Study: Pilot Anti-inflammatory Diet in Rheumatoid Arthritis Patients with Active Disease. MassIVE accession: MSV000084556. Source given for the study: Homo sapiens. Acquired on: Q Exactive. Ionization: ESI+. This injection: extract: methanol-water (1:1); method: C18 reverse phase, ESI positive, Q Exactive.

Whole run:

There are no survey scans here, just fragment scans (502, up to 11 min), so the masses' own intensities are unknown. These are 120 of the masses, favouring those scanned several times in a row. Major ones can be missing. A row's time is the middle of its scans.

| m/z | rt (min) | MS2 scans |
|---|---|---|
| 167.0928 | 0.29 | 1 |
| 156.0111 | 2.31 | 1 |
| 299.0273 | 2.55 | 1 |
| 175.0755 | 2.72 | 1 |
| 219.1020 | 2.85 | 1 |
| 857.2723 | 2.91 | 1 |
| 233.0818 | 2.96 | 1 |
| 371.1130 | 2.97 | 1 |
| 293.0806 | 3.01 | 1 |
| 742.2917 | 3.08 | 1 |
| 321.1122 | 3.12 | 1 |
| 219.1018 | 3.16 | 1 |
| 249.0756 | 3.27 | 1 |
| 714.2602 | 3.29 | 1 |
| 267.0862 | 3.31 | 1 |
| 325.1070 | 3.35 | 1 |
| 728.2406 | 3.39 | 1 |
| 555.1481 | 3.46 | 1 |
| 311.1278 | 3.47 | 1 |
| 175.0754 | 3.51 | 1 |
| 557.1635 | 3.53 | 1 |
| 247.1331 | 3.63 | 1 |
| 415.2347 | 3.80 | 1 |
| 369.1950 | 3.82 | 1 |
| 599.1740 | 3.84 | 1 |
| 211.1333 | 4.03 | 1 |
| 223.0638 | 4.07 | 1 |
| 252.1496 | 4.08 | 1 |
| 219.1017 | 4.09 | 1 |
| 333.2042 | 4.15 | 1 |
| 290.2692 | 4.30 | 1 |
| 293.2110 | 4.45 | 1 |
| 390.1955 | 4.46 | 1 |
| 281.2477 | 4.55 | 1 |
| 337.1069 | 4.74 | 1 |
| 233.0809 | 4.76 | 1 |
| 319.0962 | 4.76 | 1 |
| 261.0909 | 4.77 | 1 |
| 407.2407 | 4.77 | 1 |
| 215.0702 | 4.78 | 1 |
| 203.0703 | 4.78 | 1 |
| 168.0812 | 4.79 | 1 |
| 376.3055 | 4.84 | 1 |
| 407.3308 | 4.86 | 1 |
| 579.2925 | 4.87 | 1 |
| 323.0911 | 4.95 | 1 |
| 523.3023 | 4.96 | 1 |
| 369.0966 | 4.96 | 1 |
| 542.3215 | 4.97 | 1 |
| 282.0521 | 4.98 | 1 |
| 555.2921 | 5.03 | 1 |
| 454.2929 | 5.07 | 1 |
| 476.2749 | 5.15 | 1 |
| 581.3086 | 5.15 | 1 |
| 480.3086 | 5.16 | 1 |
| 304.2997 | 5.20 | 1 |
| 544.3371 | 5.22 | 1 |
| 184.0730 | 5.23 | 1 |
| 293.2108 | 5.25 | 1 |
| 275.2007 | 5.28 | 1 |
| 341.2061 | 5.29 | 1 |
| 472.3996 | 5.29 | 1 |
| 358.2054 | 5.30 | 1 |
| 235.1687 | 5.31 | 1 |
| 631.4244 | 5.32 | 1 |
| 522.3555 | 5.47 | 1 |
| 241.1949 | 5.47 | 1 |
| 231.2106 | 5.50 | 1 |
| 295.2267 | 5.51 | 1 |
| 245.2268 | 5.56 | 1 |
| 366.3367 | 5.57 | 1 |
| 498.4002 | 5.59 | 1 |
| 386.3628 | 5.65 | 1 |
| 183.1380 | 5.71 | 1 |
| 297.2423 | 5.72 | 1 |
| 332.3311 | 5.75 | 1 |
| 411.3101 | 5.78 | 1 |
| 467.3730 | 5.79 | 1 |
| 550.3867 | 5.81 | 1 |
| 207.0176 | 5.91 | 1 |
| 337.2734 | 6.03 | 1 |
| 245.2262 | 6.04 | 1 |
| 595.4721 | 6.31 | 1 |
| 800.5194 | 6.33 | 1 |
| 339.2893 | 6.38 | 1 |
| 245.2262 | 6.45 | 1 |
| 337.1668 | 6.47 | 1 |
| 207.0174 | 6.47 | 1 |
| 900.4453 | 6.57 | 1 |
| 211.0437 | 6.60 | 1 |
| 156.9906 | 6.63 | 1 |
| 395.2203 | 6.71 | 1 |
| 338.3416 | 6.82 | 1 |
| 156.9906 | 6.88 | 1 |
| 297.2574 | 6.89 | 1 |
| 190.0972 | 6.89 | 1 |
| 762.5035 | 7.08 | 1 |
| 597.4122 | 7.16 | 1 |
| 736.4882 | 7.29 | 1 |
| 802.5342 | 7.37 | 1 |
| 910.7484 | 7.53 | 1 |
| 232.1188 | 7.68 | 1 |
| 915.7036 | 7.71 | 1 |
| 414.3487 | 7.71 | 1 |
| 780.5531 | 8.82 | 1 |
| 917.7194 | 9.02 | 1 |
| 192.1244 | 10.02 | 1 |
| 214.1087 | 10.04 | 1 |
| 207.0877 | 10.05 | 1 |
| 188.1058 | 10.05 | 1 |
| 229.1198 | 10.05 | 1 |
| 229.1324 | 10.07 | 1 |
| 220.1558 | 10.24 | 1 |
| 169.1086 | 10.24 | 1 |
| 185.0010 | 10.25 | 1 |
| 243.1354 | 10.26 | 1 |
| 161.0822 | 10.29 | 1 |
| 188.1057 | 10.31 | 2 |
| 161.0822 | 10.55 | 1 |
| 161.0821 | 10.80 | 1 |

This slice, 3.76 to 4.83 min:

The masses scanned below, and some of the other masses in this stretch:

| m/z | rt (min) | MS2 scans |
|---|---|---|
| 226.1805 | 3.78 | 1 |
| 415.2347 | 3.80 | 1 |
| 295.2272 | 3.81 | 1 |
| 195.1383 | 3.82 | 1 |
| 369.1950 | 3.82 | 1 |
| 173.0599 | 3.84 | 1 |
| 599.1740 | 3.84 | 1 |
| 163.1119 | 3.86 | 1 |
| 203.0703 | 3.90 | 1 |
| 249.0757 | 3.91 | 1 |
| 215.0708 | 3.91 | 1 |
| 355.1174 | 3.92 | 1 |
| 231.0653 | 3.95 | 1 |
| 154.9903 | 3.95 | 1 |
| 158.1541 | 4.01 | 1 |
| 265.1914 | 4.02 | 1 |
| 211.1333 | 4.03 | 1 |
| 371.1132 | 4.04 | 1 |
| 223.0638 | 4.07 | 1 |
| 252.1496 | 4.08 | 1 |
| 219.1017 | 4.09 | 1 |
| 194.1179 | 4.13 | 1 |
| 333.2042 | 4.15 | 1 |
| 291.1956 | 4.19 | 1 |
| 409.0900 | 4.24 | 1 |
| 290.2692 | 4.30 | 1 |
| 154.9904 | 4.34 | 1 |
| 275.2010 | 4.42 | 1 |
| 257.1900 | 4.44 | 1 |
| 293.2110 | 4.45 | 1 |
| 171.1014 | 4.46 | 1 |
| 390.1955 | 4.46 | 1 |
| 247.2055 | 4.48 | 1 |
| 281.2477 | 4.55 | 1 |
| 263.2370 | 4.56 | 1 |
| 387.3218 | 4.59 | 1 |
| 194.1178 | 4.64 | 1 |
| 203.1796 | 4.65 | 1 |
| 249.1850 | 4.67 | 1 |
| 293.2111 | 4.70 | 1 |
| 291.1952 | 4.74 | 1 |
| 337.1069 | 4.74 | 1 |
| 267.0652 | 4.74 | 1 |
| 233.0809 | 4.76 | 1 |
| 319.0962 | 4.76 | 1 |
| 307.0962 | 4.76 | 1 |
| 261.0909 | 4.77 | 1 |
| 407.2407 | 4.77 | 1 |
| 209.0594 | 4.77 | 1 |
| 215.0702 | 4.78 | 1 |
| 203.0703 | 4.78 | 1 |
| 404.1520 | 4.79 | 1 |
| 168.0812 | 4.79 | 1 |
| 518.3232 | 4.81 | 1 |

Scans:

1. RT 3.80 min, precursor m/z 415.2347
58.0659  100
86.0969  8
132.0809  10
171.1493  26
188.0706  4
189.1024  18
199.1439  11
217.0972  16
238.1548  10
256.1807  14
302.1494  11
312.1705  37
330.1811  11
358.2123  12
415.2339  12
[M+H]+, C22H30N4O4, CC(C)CC1NC(=O)C(C)N(C)C(=O)CNC(=O)C(=Cc2ccccc2)N(C)C1=O, Tentoxin [level 2] A positional isomer or stereoisomer could give the same spectrum. Class: Organic acids and derivatives > Carboxylic acids and derivatives.
Peak formulas, by exact mass: 58.0659: C3H8N+; 86.0969: C5H12N+; 132.0809: C9H10N+; 171.1493: C9H19N2O+; 188.0706: C11H10NO2+; 189.1024: C11H13N2O+; 199.1439: C10H19N2O2+; 217.0972: C12H13N2O2+; 238.1548: C12H20N3O2+; 256.1807: C16H22N3+; 312.1705: C18H22N3O2+; 330.1811: C18H24N3O3+ loss of C4H7NO; 358.2123: C20H28N3O3+ loss of C2H3NO; 415.2339: C22H31N4O4+ precursor

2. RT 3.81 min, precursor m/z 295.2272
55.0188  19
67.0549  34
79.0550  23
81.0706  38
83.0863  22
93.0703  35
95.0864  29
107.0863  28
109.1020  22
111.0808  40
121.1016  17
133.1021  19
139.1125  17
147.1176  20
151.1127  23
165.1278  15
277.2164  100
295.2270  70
Ion formula C18H31O3+; adduct and structure open.
Peak formulas, by exact mass: 55.0188: C3H3O+; 67.0549: C5H7+; 79.0550: C6H7+; 81.0706: C6H9+; 83.0863: C6H11+; 93.0703: C7H9+; 95.0864: C7H11+; 107.0863: C8H11+; 109.1020: C8H13+; 111.0808: C7H11O+; 121.1016: C9H13+; 133.1021: C10H13+; 139.1125: C9H15O+; 147.1176: C11H15+; 151.1127: C10H15O+; 165.1278: C11H17O+; 277.2164: C18H29O2+ loss of H2O; 295.2270: C18H31O3+ precursor

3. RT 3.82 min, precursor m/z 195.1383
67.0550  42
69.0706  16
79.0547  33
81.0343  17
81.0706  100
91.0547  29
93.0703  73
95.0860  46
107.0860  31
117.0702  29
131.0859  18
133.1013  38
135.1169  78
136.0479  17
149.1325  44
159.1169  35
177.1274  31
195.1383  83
Ion formula C12H19O2+; adduct and structure open.
Peak formulas, by exact mass: 67.0550: C5H7+; 69.0706: C5H9+; 79.0547: C6H7+; 81.0343: C5H5O+; 81.0706: C6H9+; 91.0547: C7H7+; 93.0703: C7H9+; 95.0860: C7H11+; 107.0860: C8H11+ loss of C4H8O2; 117.0702: C9H9+; 131.0859: C10H11+; 133.1013: C10H13+ loss of C2H6O2; 135.1169: C10H15+ loss of C2H4O2; 149.1325: C11H17+ loss of CH2O2; 159.1169: C12H15+ loss of 2 H2O; 177.1274: C12H17O+ loss of H2O; 195.1383: C12H19O2+ precursor

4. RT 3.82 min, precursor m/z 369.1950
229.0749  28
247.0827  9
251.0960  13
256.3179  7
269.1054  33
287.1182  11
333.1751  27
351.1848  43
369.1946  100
Mass differences fit H2O to 351.1848, 2 H2O to 333.1751. Ranked ion formulas (unconfirmed): C16H33O7S+ 0.58. If right, neutral C16H32O7S, [M+H]+. Under C16H33O7S+: fragment formulas: 351.1848 C16H31O6S+, 333.1751 C16H29O5S+, 269.1054 C10H21O6S+, 251.0960 C10H19O5S+, 229.0749 C7H17O6S+. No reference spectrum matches.

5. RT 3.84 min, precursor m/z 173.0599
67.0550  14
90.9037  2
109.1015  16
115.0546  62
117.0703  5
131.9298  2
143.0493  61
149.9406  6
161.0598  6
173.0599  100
Ion formula C11H9O2+; adduct and structure open.
Peak formulas, by exact mass: 115.0546: C9H7+ loss of C2H2O2; 117.0703: C9H9+ loss of C2O2; 143.0493: C10H7O+ loss of CH2O; 173.0599: C11H9O2+ precursor

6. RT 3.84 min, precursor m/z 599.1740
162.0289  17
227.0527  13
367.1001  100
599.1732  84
Ion C28H32NaO13+, likely [M+Na]+ of C28H32O13; structure open.
Peak formulas, by exact mass: 162.0289: C7H7NaO3+•; 227.0527: C8H12NaO6+; 367.1001: C15H20NaO9+; 599.1732: C28H32NaO13+ precursor

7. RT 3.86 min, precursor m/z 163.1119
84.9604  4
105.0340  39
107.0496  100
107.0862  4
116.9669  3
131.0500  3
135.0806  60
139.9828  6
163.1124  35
Ion formula C11H15O+; adduct and structure open.
Peak formulas, by exact mass: 105.0340: C7H5O+ loss of C4H10; 107.0496: C7H7O+ loss of C4H8; 135.0806: C9H11O+ loss of C2H4; 163.1124: C11H15O+ precursor

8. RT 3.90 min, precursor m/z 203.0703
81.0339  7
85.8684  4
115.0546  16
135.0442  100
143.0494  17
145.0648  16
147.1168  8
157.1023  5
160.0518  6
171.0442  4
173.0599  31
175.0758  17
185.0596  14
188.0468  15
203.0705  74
Ion formula C12H11O3+; adduct and structure open. Likely class: Benzodioxoles.
Peak formulas, by exact mass: 81.0339: C5H5O+; 115.0546: C9H7+ loss of C3H4O3; 135.0442: C8H7O2+ loss of C4H4O; 143.0494: C10H7O+ loss of C2H4O2; 145.0648: C10H9O+ loss of C2H2O2; 171.0442: C11H7O2+ loss of CH4O; 173.0599: C11H9O2+ loss of CH2O; 175.0758: C11H11O2+ loss of CO; 185.0596: C12H9O2+ loss of H2O; 188.0468: C11H8O3+•; 203.0705: C12H11O3+ precursor

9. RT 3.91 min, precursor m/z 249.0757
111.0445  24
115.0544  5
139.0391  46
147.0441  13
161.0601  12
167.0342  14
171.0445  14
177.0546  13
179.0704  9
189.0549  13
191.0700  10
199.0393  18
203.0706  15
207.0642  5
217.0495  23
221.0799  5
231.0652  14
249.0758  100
Ion C13H13O5+, likely [M+H]+ of C13H12O5; structure open.
Peak formulas, by exact mass: 111.0445: C6H7O2+; 115.0544: C9H7+; 139.0391: C7H7O3+; 147.0441: C9H7O2+; 161.0601: C10H9O2+ loss of C3H4O3; 167.0342: C8H7O4+ loss of C5H6O; 171.0445: C11H7O2+ loss of C2H6O3; 177.0546: C10H9O3+ loss of C3H4O2; 179.0704: C10H11O3+ loss of C3H2O2; 189.0549: C11H9O3+ loss of C2H4O2; 191.0700: C11H11O3+ loss of C2H2O2; 199.0393: C12H7O3+; 203.0706: C12H11O3+ loss of CH2O2; 217.0495: C12H9O4+ loss of CH4O; 231.0652: C13H11O4+ loss of H2O; 249.0758: C13H13O5+ precursor

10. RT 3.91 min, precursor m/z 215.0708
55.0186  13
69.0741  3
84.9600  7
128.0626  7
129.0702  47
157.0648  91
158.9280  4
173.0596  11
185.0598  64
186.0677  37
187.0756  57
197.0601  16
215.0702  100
Ion formula C13H11O3+; adduct and structure open.
Peak formulas, by exact mass: 55.0186: C3H3O+; 129.0702: C10H9+ loss of C3H2O3; 157.0648: C11H9O+ loss of C2H2O2; 173.0596: C11H9O2+ loss of C2H2O; 185.0598: C12H9O2+ loss of CH2O; 186.0677: C12H10O2+•; 187.0756: C12H11O2+ loss of CO; 197.0601: C13H9O2+ loss of H2O; 215.0702: C13H11O3+ precursor

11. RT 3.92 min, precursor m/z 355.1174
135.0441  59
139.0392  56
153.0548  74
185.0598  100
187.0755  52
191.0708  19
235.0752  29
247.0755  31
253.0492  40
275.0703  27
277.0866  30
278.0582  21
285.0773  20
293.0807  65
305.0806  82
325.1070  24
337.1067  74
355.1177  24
Ion formula C20H19O6+; adduct and structure open.
Peak formulas, by exact mass: 135.0441: C8H7O2+; 139.0392: C7H7O3+; 153.0548: C8H9O3+; 185.0598: C12H9O2+; 187.0755: C12H11O2+; 191.0708: C11H11O3+; 235.0752: C16H11O2+; 247.0755: C17H11O2+; 253.0492: C15H9O4+; 275.0703: C18H11O3+; 277.0866: C18H13O3+ loss of C2H6O3; 278.0582: C17H10O4+•; 285.0773: C16H13O5+ loss of C4H6O; 293.0807: C18H13O4+ loss of C2H6O2; 305.0806: C19H13O4+; 325.1070: C19H17O5+ loss of CH2O; 337.1067: C20H17O5+ loss of H2O; 355.1177: C20H19O6+ precursor

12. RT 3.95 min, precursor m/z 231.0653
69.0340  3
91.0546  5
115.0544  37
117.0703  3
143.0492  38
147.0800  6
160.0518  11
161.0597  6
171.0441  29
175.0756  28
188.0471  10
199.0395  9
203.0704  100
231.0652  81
Comes out with scan 9, and together they fit one molecule, C13H12O5, as [M+H]+ there and [M+H-H2O]+ here. So this ion is probably C13H11O4+.
Peak formulas, by exact mass: 91.0546: C7H7+; 115.0544: C9H7+; 143.0492: C10H7O+ loss of C3H4O3; 147.0800: C10H11O+ loss of C3O3; 160.0518: C10H8O2+•; 161.0597: C10H9O2+ loss of C3H2O2; 171.0441: C11H7O2+ loss of C2H4O2; 175.0756: C11H11O2+ loss of C2O2; 188.0471: C11H8O3+•; 199.0395: C12H7O3+ loss of CH4O; 203.0704: C12H11O3+ loss of CO; 231.0652: C13H11O4+ precursor

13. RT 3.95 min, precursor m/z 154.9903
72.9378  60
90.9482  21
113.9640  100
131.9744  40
Likely inorganic or metal-containing ion.

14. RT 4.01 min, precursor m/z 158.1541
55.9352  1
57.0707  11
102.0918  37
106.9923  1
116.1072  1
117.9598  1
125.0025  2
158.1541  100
Ion C9H20NO+, likely [M+H]+ of C9H19NO; structure open.
Peak formulas, by exact mass: 57.0707: C4H9+; 102.0918: C5H12NO+ loss of C4H8; 158.1541: C9H20NO+ precursor

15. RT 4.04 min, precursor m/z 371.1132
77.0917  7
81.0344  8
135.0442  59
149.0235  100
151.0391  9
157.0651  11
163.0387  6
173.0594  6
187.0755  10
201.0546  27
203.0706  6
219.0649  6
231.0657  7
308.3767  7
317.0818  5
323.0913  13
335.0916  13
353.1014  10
Ion C20H19O7+, likely [M+H]+ of C20H18O7; structure open. Likely class: Furanoid lignans.
Chance of each structure for C20H18O7 [M+H]+: Sesaminone, O=C(c1ccc2c(c1)OCO2)C1COC(c2ccc3c(c2)OCO3)C1CO: 15%; 4-Hydroxysesamin, OC1OC(c2ccc3c(c2)OCO3)C2COC(c3ccc4c(c3)OCO4)C12: 9%; paulownin, OC12COC(c3ccc4c(c3)OCO4)C1COC2c1ccc2c(c1)OCO2: 7%; OC1OCC2C(c3ccc4c(c3)OCO4)OC(c3ccc4c(c3)OCO4)C12: 3%; OC1(c2ccc3c(c2)OCO3)OCC2C(c3ccc4c(c3)OCO4)OCC21 (in silico): 3%; not listed: 63%
Peak formulas, by exact mass: 81.0344: C5H5O+; 135.0442: C8H7O2+; 149.0235: C8H5O3+; 151.0391: C8H7O3+; 157.0651: C11H9O+; 163.0387: C9H7O3+; 173.0594: C11H9O2+; 187.0755: C12H11O2+; 201.0546: C12H9O3+; 203.0706: C12H11O3+; 219.0649: C12H11O4+; 231.0657: C13H11O4+; 317.0818: C20H13O4+ loss of 3 H2O; 323.0913: C19H15O5+ loss of CH4O2; 335.0916: C20H15O5+ loss of 2 H2O; 353.1014: C20H17O6+ loss of H2O

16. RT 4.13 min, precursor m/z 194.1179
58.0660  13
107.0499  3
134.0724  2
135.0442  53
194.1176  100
Tentatively (4-carboxyphenyl)methyl-trimethylazanium, C[N+](C)(C)Cc1ccc(C(=O)O)cc1 (C11H16NO2, [M]+).
Chance of each structure for C11H16NO2 [M]+: (4-carboxyphenyl)methyl-trimethylazanium, C[N+](C)(C)Cc1ccc(C(=O)O)cc1: 58%; (3-carboxyphenyl)methyl-trimethylazanium, C[N+](C)(C)Cc1cccc(C(=O)O)c1: 6%; not listed: 36%
Peak formulas, by exact mass: 58.0660: C3H8N+; 107.0499: C7H7O+ loss of C4H9NO; 135.0442: C8H7O2+ loss of C3H9N; 194.1176: C11H16NO2+ precursor

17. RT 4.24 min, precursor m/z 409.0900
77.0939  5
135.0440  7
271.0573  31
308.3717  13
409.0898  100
Tentative composition C20H18NaO8+.
Chance of each structure for C20H18O8 [M+Na]+: c1cc2c(cc1OC1OCC3C(Oc4ccc5c(c4)OCO5)OCC13)OCO2: 22%; OC12COC(c3ccc4c(c3)OCO4)C1COC2Oc1ccc2c(c1)OCO2: 4%; not listed: 74%
Peak formulas, by exact mass: 135.0440: C8H7O2+; 271.0573: C13H12NaO5+; 409.0898: C20H18NaO8+ precursor

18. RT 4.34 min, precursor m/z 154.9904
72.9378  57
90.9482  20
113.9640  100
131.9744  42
Likely inorganic or metal-containing ion.

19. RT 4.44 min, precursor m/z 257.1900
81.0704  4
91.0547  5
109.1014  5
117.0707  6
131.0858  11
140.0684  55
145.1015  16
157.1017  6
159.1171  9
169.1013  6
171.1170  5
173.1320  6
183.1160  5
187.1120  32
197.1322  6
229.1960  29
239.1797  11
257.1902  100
Ion formula C18H25O+; adduct and structure open.
Peak formulas, by exact mass: 81.0704: C6H9+; 91.0547: C7H7+; 109.1014: C8H13+; 117.0707: C9H9+; 131.0858: C10H11+; 145.1015: C11H13+; 157.1017: C12H13+; 159.1171: C12H15+ loss of C6H10O; 169.1013: C13H13+ loss of C5H12O; 171.1170: C13H15+ loss of C5H10O; 173.1320: C13H17+ loss of C5H8O; 187.1120: C13H15O+ loss of C5H10; 197.1322: C15H17+ loss of C3H8O; 229.1960: C17H25+ loss of CO; 239.1797: C18H23+ loss of H2O; 257.1902: C18H25O+ precursor

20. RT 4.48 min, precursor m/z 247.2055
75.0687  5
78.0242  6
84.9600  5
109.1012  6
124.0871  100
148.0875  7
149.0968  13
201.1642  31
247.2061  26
Ion formula C17H27O+; adduct and structure open. This scan alone may not settle the call.

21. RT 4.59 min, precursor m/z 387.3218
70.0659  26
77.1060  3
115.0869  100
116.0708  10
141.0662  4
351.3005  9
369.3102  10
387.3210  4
Tentatively 3-hydroxyhexadecanoyl ornithine, CCCCCCCCCCCCCC(O)CC(=O)NC(CCCN)C(=O)O or a related isomer (C21H42N2O4, [M+H]+). Likely class: Carboxylic acids and derivatives.
Peak formulas, by exact mass: 70.0659: C4H8N+; 115.0869: C5H11N2O+; 116.0708: C5H10NO2+; 351.3005: C21H39N2O2+ loss of 2 H2O; 387.3210: C21H43N2O4+ precursor

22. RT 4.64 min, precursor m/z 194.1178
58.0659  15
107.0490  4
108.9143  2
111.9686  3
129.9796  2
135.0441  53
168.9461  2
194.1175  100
Tentatively (4-carboxyphenyl)methyl-trimethylazanium, C[N+](C)(C)Cc1ccc(C(=O)O)cc1 (C11H16NO2, [M]+).
Chance of each structure for C11H16NO2 [M]+: (4-carboxyphenyl)methyl-trimethylazanium, C[N+](C)(C)Cc1ccc(C(=O)O)cc1: 58%; (3-carboxyphenyl)methyl-trimethylazanium, C[N+](C)(C)Cc1cccc(C(=O)O)c1: 6%; not listed: 36%
Peak formulas, by exact mass: 58.0659: C3H8N+; 107.0490: C7H7O+ loss of C4H9NO; 135.0441: C8H7O2+ loss of C3H9N; 194.1175: C11H16NO2+ precursor

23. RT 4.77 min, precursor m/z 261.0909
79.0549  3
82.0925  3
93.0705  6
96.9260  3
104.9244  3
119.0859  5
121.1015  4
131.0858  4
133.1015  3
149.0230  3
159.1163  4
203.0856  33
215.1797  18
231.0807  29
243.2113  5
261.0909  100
Tentative composition C18H13O2+.
Peak formulas, by exact mass: 79.0549: C6H7+; 203.0856: C16H11+ loss of C2H2O2; 231.0807: C17H11O+ loss of CH2O; 261.0909: C18H13O2+ precursor

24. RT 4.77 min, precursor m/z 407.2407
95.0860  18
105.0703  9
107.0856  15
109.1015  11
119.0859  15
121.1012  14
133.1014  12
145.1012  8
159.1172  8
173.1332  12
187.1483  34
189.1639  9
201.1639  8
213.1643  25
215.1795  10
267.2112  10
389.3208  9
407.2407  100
Tentative composition C21H36NaO6+. This scan alone may not settle the call.
Peak formulas, by exact mass: 95.0860: C7H11+; 105.0703: C8H9+; 107.0856: C8H11+; 109.1015: C8H13+; 119.0859: C9H11+; 121.1012: C9H13+; 133.1014: C10H13+; 145.1012: C11H13+; 159.1172: C12H15+; 173.1332: C13H17+; 187.1483: C14H19+; 189.1639: C14H21+; 201.1639: C15H21+; 213.1643: C16H21+; 215.1795: C16H23+; 267.2112: C20H27+; 407.2407: C21H36NaO6+ precursor

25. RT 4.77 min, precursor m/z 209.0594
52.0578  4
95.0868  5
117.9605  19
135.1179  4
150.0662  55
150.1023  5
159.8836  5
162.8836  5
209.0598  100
Tentative composition C14H9O2+. May be an in-source fragment.

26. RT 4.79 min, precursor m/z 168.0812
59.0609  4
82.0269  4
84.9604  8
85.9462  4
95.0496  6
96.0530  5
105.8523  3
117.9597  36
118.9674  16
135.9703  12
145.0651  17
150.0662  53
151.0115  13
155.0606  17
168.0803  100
Fragments with one fitting formula: 59.0609 C2H7N2+. No formula scored well. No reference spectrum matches.

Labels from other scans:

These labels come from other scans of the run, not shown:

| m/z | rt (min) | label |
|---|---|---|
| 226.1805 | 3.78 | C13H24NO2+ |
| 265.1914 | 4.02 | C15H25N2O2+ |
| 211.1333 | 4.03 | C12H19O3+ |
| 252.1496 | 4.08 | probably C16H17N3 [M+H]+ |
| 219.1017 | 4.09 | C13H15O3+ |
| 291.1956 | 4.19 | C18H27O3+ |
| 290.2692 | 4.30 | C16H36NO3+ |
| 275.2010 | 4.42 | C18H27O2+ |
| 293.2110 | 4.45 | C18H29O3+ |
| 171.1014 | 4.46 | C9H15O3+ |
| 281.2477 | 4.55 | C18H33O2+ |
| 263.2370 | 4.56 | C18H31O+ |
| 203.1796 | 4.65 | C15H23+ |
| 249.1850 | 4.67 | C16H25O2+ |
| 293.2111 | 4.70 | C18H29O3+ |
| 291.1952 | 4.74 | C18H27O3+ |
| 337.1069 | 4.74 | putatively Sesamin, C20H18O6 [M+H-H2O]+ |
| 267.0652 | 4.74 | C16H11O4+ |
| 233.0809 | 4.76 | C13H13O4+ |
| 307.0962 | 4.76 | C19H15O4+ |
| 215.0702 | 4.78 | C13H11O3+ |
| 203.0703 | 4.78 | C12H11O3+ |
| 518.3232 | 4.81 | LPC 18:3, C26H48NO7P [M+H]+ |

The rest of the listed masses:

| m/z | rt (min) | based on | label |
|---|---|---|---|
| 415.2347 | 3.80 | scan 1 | putatively Tentoxin or an isomer, C22H30N4O4 [M+H]+ |
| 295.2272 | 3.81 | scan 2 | C18H31O3+ |
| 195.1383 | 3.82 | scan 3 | C12H19O2+ |
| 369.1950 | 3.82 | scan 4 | not assigned |
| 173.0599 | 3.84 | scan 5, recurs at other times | C11H9O2+ (perhaps background, or a peak's tail) |
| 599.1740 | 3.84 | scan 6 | probably C28H32O13 [M+Na]+ |
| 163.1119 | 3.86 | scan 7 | C11H15O+ |
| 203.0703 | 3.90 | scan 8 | C12H11O3+ |
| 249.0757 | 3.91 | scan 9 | probably C13H12O5 [M+H]+ |
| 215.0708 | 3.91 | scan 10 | C13H11O3+ |
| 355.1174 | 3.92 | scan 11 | C20H19O6+ |
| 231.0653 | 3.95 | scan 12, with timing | probably [M+H-H2O]+ of the molecule that gives 249.0757 (C13H12O5) |
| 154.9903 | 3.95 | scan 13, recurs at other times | probably an inorganic or metal-containing ion (perhaps background, or a peak's tail) |
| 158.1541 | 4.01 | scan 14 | probably C9H19NO [M+H]+ |
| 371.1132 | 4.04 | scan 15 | probably C20H18O7 [M+H]+ |
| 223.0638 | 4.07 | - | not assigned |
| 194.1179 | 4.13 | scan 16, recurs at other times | tentatively (4-carboxyphenyl)methyl-trimethylazanium, C11H16NO2 [M]+, usually a lab contaminant (perhaps background, or a peak's tail) |
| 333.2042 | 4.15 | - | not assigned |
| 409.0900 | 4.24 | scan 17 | tentatively C20H18NaO8+ |
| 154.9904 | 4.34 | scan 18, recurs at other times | probably an inorganic or metal-containing ion (perhaps background, or a peak's tail) |
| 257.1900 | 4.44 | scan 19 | C18H25O+ |
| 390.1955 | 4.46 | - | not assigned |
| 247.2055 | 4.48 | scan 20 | probably C17H27O+ |
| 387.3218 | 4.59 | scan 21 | tentatively 3-hydroxyhexadecanoyl ornithine or an isomer, C21H42N2O4 [M+H]+ |
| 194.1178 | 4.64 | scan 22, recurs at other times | tentatively (4-carboxyphenyl)methyl-trimethylazanium, C11H16NO2 [M]+, usually a lab contaminant (perhaps background, or a peak's tail) |
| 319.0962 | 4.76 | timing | probably [M+H-2H2O]+ of the molecule that gives 337.1069 (putatively Sesamin) |
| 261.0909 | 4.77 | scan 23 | tentatively C18H13O2+ |
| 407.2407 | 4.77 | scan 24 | tentatively C21H36NaO6+ |
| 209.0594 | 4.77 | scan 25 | tentatively C14H9O2+ |
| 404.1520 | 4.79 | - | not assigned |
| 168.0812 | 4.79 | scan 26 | not assigned |

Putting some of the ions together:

- At 3.91 min, 2 masses probably come from one molecule, C13H12O5: 249.0757 [M+H]+ and 231.0653 [M+H-H2O]+.
- At 4.74 min, 2 masses probably come from one molecule, putatively Sesamin (C20H18O6): 337.1069 [M+H-H2O]+ and 319.0962 [M+H-2H2O]+.